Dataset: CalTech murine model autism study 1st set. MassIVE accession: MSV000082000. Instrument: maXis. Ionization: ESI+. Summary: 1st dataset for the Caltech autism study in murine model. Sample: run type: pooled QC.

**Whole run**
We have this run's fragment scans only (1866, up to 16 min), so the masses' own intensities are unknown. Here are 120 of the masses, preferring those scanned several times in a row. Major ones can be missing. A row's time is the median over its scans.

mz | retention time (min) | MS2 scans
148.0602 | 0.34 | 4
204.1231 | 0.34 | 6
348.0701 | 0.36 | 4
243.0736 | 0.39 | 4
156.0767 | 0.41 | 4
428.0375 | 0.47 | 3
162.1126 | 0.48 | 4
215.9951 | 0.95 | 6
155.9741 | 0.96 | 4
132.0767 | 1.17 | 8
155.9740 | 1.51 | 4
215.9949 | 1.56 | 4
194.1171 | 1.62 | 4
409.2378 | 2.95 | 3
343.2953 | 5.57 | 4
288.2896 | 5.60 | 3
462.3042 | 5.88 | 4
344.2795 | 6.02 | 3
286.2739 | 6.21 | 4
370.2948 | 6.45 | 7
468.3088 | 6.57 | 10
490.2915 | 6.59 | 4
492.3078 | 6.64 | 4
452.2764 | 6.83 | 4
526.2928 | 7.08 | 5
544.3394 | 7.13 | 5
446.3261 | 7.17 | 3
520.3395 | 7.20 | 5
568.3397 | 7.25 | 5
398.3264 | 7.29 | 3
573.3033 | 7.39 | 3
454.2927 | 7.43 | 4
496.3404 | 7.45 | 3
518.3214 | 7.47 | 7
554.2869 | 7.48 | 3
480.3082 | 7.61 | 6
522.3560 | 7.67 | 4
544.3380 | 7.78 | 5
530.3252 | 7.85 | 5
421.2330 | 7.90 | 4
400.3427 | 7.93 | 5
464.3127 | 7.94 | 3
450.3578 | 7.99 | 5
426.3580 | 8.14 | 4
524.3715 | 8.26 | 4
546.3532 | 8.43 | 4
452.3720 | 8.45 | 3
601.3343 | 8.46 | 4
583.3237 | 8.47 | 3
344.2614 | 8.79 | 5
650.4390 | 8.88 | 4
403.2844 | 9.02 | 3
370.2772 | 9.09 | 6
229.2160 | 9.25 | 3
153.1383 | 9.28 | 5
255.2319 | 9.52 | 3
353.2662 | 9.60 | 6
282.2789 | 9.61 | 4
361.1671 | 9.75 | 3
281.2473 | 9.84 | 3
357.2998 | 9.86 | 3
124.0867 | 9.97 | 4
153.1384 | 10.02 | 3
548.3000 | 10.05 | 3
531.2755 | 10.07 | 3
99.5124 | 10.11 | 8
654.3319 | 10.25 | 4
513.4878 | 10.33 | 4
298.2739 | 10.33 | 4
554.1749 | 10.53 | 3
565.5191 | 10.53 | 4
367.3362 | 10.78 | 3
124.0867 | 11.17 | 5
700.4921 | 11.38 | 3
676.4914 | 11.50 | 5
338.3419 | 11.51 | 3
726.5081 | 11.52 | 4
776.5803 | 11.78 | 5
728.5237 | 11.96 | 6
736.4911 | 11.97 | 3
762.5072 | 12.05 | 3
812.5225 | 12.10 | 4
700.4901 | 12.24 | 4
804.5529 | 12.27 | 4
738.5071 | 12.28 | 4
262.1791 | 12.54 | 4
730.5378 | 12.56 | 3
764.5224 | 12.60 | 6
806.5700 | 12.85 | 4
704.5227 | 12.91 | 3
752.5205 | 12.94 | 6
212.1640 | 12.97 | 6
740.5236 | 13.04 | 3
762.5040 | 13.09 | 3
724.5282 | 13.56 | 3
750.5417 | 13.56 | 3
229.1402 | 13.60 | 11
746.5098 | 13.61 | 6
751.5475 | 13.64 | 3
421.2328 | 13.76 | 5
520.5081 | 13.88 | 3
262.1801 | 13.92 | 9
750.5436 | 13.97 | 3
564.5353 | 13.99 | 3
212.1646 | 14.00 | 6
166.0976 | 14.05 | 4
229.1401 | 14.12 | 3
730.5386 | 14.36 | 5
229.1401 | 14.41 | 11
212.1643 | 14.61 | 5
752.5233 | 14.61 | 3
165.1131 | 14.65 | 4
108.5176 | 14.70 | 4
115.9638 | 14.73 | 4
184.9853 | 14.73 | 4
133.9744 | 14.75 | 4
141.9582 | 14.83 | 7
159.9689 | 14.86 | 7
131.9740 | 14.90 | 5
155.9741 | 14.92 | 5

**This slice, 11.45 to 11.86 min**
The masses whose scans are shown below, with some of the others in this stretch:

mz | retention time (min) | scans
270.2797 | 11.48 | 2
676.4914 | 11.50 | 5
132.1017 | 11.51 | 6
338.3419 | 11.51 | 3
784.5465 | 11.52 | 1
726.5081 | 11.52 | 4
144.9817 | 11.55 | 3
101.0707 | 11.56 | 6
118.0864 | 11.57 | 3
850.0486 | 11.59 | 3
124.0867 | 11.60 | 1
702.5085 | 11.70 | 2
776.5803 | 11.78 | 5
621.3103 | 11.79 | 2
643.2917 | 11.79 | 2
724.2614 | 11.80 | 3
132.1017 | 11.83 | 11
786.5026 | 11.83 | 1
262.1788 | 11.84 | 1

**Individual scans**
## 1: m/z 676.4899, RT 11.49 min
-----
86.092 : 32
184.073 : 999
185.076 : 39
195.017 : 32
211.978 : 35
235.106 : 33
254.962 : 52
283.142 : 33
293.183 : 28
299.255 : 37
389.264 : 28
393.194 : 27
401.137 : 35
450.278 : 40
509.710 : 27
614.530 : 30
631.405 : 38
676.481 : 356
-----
Level 3: PC 28:1 | C36H70NO8P | [M+H]+. Only the total of carbons and double bonds is known.
Peaks:
- 184.073 = C5H15NO4P+

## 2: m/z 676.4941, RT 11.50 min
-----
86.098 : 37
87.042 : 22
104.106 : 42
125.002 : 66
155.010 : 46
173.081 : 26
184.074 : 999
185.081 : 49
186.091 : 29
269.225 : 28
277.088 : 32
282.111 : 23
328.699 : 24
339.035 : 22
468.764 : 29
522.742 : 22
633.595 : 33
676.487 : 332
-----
Level 3: PC 28:1 | C36H70NO8P | [M+H]+.
Peaks:
- 104.106 = C5H14NO+
- 155.010 = C3H8O5P+
- 184.074 = C5H15NO4P+
- 185.081 = C9H13O4+
- 676.487 = C36H71NO8P+ (precursor)

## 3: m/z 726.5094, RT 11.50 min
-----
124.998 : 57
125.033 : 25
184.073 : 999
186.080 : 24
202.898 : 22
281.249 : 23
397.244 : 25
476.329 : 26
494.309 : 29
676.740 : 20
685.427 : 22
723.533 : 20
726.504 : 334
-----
PC 32:4, C40H72NO8P, [M+H]+; phosphatidylcholine by its class-specific fragments. Only the total of carbons and double bonds is known.
Peaks:
- 184.073 = C5H15NO4P+
- 726.504 = C40H73NO8P+ (precursor)

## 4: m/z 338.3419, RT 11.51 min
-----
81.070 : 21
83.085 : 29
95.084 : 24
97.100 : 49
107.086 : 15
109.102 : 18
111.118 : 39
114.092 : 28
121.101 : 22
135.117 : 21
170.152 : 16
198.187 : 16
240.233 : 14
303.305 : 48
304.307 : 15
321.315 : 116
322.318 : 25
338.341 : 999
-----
C22H44NO+; most likely C22H43NO as [M+H]+. No structure assigned. Estimated probability 0.96.
Peaks:
- 81.070 = C6H9+
- 83.085 = C6H11+
- 97.100 = C7H13+
- 107.086 = C8H11+
- 109.102 = C8H13+
- 111.118 = C8H15+
- 114.092 = C6H12NO+
- 121.101 = C9H13+
- 135.117 = C10H15+
- 240.233 = C15H30NO+ loss of C7H14
- 303.305 = C22H39+ loss of H2O + NH3
- 321.315 = C22H41O+ loss of NH3
- 338.341 = C22H44NO+ (precursor)

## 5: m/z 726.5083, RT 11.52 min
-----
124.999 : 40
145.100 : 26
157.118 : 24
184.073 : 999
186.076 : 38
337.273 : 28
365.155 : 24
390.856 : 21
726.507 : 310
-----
phosphatidylcholine; PC 32:4; C40H72NO8P; [M+H]+.
Peaks:
- 184.073 = C5H15NO4P+
- 726.507 = C40H73NO8P+ (precursor)

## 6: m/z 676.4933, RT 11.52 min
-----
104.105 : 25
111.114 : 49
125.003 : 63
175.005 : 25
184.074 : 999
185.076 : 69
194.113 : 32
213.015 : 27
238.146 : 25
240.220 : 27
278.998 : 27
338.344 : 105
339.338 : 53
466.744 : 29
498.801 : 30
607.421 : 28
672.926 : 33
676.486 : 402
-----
PC 28:1, C36H70NO8P, [M+H]+; phosphatidylcholine by its class-specific fragments.
Peaks:
- 184.074 = C5H15NO4P+
- 338.344 = C22H44NO+
- 676.486 = C36H71NO8P+ (precursor)

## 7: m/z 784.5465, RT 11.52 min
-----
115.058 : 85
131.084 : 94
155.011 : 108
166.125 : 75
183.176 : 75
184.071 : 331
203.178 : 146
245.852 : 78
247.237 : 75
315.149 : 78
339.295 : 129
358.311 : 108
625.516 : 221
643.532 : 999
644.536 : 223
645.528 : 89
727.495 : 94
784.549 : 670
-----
Best ion formula, uncertain: C43H79NO9P+. Estimated probability 0.88. Class: Glycerophospholipids.
Peaks:
- 155.011 = C3H8O5P+
- 203.178 = C15H23+
- 358.311 = C24H40NO+
- 643.532 = C41H71O5+
- 727.495 = C40H72O9P+ loss of C3H7N
- 784.549 = C43H79NO9P+ (precursor)

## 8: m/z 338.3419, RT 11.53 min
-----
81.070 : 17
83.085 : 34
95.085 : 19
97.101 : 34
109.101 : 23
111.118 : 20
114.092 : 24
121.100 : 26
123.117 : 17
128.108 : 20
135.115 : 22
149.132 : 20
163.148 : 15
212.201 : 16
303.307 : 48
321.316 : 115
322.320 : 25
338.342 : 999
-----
C22H44NO+; most likely C22H43NO as [M+H]+. No structure assigned. Estimated probability 0.98.
Peaks:
- 81.070 = C6H9+
- 83.085 = C6H11+
- 95.085 = C7H11+
- 97.101 = C7H13+
- 109.101 = C8H13+
- 111.118 = C8H15+
- 114.092 = C6H12NO+
- 121.100 = C9H13+
- 123.117 = C9H15+
- 149.132 = C11H17+
- 163.148 = C12H19+
- 212.201 = C13H26NO+
- 303.307 = C22H39+ loss of H2O + NH3
- 321.316 = C22H41O+ loss of NH3
- 338.342 = C22H44NO+ (precursor)

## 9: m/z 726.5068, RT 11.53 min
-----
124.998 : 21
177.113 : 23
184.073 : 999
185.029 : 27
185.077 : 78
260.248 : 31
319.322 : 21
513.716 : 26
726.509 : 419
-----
[M+H]+ of PC 32:4, C40H72NO8P (rule-based lipid annotation).
Peaks:
- 184.073 = C5H15NO4P+
- 726.509 = C40H73NO8P+ (precursor)

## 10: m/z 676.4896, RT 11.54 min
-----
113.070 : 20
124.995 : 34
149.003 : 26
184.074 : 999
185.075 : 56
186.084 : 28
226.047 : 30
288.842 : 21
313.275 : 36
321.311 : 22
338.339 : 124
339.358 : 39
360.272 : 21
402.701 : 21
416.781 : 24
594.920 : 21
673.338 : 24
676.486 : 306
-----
phosphatidylcholine; PC 28:1; C36H70NO8P; [M+H]+.
Peaks:
- 184.074 = C5H15NO4P+
- 338.339 = C22H44NO+
- 676.486 = C36H71NO8P+ (precursor)

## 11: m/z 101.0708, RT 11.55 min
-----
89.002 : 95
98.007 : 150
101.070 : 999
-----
Best ion formula, uncertain: C4H9N2O+. This scan alone may not settle the call.

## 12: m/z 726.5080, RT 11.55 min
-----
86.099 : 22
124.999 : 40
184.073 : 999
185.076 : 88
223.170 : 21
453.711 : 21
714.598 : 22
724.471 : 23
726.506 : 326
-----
Level 3: PC 32:4 | C40H72NO8P | [M+H]+.
Peaks:
- 184.073 = C5H15NO4P+
- 726.506 = C40H73NO8P+ (precursor)

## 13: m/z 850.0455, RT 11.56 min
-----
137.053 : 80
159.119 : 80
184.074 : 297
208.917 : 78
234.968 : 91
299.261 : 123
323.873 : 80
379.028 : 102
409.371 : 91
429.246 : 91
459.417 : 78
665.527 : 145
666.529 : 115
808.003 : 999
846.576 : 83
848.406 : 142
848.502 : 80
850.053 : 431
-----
Losses from the precursor: C3H6 to 808.003. Formula: undetermined. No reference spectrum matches.

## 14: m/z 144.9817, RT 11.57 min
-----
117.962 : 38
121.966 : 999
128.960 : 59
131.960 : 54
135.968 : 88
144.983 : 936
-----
Best ion formula, uncertain: C2H7ClO3P+.

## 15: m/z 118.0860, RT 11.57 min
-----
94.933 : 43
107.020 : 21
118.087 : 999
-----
Best ion formula, uncertain: C5H12NO2+. This scan alone may not settle the call.

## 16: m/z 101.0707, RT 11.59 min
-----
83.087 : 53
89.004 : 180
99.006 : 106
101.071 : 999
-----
Best ion formula, uncertain: C4H9N2O+. This scan alone may not settle the call.

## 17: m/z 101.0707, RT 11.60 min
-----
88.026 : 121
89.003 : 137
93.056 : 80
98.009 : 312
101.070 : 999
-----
Best ion formula, uncertain: C4H9N2O+. This scan alone may not settle the call.

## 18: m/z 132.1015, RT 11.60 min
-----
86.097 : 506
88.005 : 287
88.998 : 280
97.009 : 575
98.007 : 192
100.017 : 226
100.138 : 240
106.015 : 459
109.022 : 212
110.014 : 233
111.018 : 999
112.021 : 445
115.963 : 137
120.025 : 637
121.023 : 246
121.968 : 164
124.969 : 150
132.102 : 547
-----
Ion formula C6H14NO2+; adduct and structure open. Some main peaks are unassigned, so the spectrum may be mixed.

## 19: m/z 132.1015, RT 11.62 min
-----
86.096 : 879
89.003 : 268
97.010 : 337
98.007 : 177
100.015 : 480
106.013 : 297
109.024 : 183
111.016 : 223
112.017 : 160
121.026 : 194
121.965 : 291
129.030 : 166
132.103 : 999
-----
Losses from the precursor: CH2O2 to 86.096. Formula: undetermined. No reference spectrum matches.

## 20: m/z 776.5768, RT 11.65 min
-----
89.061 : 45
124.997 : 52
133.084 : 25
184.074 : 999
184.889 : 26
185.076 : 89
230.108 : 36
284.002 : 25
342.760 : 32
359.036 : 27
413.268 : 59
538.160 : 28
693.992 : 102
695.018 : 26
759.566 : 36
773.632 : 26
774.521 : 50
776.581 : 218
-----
Tentatively the lipid PC 34:1;O (C42H82NO9P, [M+H]+). Estimated probability 0.58.
Peaks:
- 184.074 = C5H15NO4P+
- 776.581 = C42H83NO9P+ (precursor)

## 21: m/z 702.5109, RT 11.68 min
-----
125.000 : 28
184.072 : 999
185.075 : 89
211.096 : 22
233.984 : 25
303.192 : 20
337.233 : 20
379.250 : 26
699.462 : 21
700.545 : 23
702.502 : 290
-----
C38H73NO8P+; most likely C38H72NO8P as [M+H]+. No structure assigned. Estimated probability 0.94.
Peaks:
- 184.072 = C5H15NO4P+
- 702.502 = C38H73NO8P+ (precursor)

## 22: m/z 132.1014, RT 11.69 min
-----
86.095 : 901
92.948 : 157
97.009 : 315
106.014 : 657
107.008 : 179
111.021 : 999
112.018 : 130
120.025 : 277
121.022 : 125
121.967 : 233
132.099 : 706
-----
Losses from the precursor: CH2O2 to 86.095. Formula: undetermined. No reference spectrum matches.

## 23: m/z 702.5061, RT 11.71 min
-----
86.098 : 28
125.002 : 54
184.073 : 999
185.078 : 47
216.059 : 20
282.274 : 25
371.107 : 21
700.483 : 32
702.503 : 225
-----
phosphatidylcholine; PC 30:2; C38H72NO8P; [M+H]+.
Peaks:
- 184.073 = C5H15NO4P+
- 702.503 = C38H73NO8P+ (precursor)

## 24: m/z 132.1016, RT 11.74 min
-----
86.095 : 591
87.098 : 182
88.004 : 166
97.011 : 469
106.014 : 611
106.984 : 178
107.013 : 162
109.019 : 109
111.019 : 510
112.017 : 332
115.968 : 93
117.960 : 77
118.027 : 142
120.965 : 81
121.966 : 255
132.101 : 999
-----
Ion formula C6H14NO2+; adduct and structure open. Some main peaks are unassigned, so the spectrum may be mixed.

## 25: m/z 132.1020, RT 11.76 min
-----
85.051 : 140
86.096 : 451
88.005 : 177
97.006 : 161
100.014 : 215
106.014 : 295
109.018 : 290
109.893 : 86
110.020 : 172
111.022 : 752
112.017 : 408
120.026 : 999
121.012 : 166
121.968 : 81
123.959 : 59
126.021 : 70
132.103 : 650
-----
Ion formula C6H14NO2+; adduct and structure open. Some main peaks are unassigned, so the spectrum may be mixed.

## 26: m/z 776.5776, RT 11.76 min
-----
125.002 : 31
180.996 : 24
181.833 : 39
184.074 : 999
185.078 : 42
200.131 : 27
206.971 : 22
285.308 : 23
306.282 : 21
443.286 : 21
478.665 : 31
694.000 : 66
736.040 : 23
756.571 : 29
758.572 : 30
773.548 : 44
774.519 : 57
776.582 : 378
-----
Tentatively the lipid PC 34:1;O (C42H82NO9P, [M+H]+). Estimated probability 0.58.
Peaks:
- 184.074 = C5H15NO4P+
- 776.582 = C42H83NO9P+ (precursor)

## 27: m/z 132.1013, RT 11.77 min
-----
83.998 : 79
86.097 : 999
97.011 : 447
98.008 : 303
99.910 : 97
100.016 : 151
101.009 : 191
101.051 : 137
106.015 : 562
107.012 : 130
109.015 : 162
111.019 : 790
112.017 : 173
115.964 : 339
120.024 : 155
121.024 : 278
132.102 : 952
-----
[M+H]+ of C6H13NO2; a weak lead is Leucine, CC(C)CC(N)C(=O)O or something close to it. Some main peaks are unassigned, so the spectrum may be mixed.

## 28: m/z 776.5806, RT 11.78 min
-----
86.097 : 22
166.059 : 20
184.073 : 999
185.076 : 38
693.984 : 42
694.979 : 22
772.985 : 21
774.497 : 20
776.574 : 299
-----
Tentatively the lipid PC 34:1;O (C42H82NO9P, [M+H]+). This scan alone may not settle the call. Estimated probability 0.54.
Peaks:
- 184.073 = C5H15NO4P+
- 776.574 = C42H83NO9P+ (precursor)

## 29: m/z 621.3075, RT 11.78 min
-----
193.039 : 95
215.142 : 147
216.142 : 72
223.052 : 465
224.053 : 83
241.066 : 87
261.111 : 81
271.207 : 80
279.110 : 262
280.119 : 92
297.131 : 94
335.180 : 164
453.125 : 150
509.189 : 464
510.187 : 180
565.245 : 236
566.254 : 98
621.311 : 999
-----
Losses from the precursor: C4H8 to 565.245. Formula: undetermined. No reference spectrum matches.

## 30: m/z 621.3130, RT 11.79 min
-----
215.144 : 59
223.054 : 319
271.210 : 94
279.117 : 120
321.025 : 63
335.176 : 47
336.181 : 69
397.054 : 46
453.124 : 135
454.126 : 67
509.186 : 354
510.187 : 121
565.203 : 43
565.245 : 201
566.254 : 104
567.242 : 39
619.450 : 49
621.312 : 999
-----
Formula: undetermined. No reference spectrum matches.

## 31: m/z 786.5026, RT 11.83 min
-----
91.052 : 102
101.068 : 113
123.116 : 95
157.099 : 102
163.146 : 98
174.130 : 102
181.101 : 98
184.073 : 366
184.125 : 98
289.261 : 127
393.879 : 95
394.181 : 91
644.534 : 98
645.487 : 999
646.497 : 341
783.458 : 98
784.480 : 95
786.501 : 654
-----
Best ion formula, uncertain: C45H73NO8P+. Estimated probability 0.75.
Peaks:
- 123.116 = C9H15+
- 181.101 = C14H13+
- 184.073 = C5H15NO4P+
- 394.181 = C27H24NO2+
- 645.487 = C43H65O4+
- 646.497 = C39H69NO4P+
- 786.501 = C45H73NO8P+ (precursor)

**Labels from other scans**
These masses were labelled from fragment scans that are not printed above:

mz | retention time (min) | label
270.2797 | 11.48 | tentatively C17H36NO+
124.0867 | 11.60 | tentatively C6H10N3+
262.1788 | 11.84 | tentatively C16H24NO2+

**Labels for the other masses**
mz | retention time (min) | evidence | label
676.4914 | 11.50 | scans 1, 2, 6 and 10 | PC 28:1, C36H70NO8P [M+H]+
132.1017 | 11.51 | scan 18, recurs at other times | probably C6H14NO2+ (the spectrum may be mixed) (perhaps background, or a peak's tail)
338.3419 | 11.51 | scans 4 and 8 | probably C22H43NO [M+H]+
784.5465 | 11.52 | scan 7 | tentatively C43H79NO9P+
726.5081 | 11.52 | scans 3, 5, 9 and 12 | PC 32:4, C40H72NO8P [M+H]+
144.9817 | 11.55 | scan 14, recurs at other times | tentatively C2H7ClO3P+ (perhaps background, or a peak's tail)
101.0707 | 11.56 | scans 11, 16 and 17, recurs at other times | tentatively C4H9N2O+ (perhaps background, or a peak's tail)
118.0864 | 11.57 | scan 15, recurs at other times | tentatively C5H12NO2+ (perhaps background, or a peak's tail)
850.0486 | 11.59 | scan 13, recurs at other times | unknown (perhaps background, or a peak's tail)
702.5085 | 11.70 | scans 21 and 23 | PC 30:2, C38H72NO8P [M+H]+
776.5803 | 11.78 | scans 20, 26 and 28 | tentatively PC 34:1;O, C42H82NO9P [M+H]+
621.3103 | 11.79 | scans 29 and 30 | unknown
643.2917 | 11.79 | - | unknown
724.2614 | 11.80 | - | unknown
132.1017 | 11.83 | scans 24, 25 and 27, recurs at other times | tentatively Leucine or an isomer, C6H13NO2 [M+H]+ (the spectrum may be mixed) (perhaps background, or a peak's tail)
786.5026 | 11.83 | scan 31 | tentatively C45H73NO8P+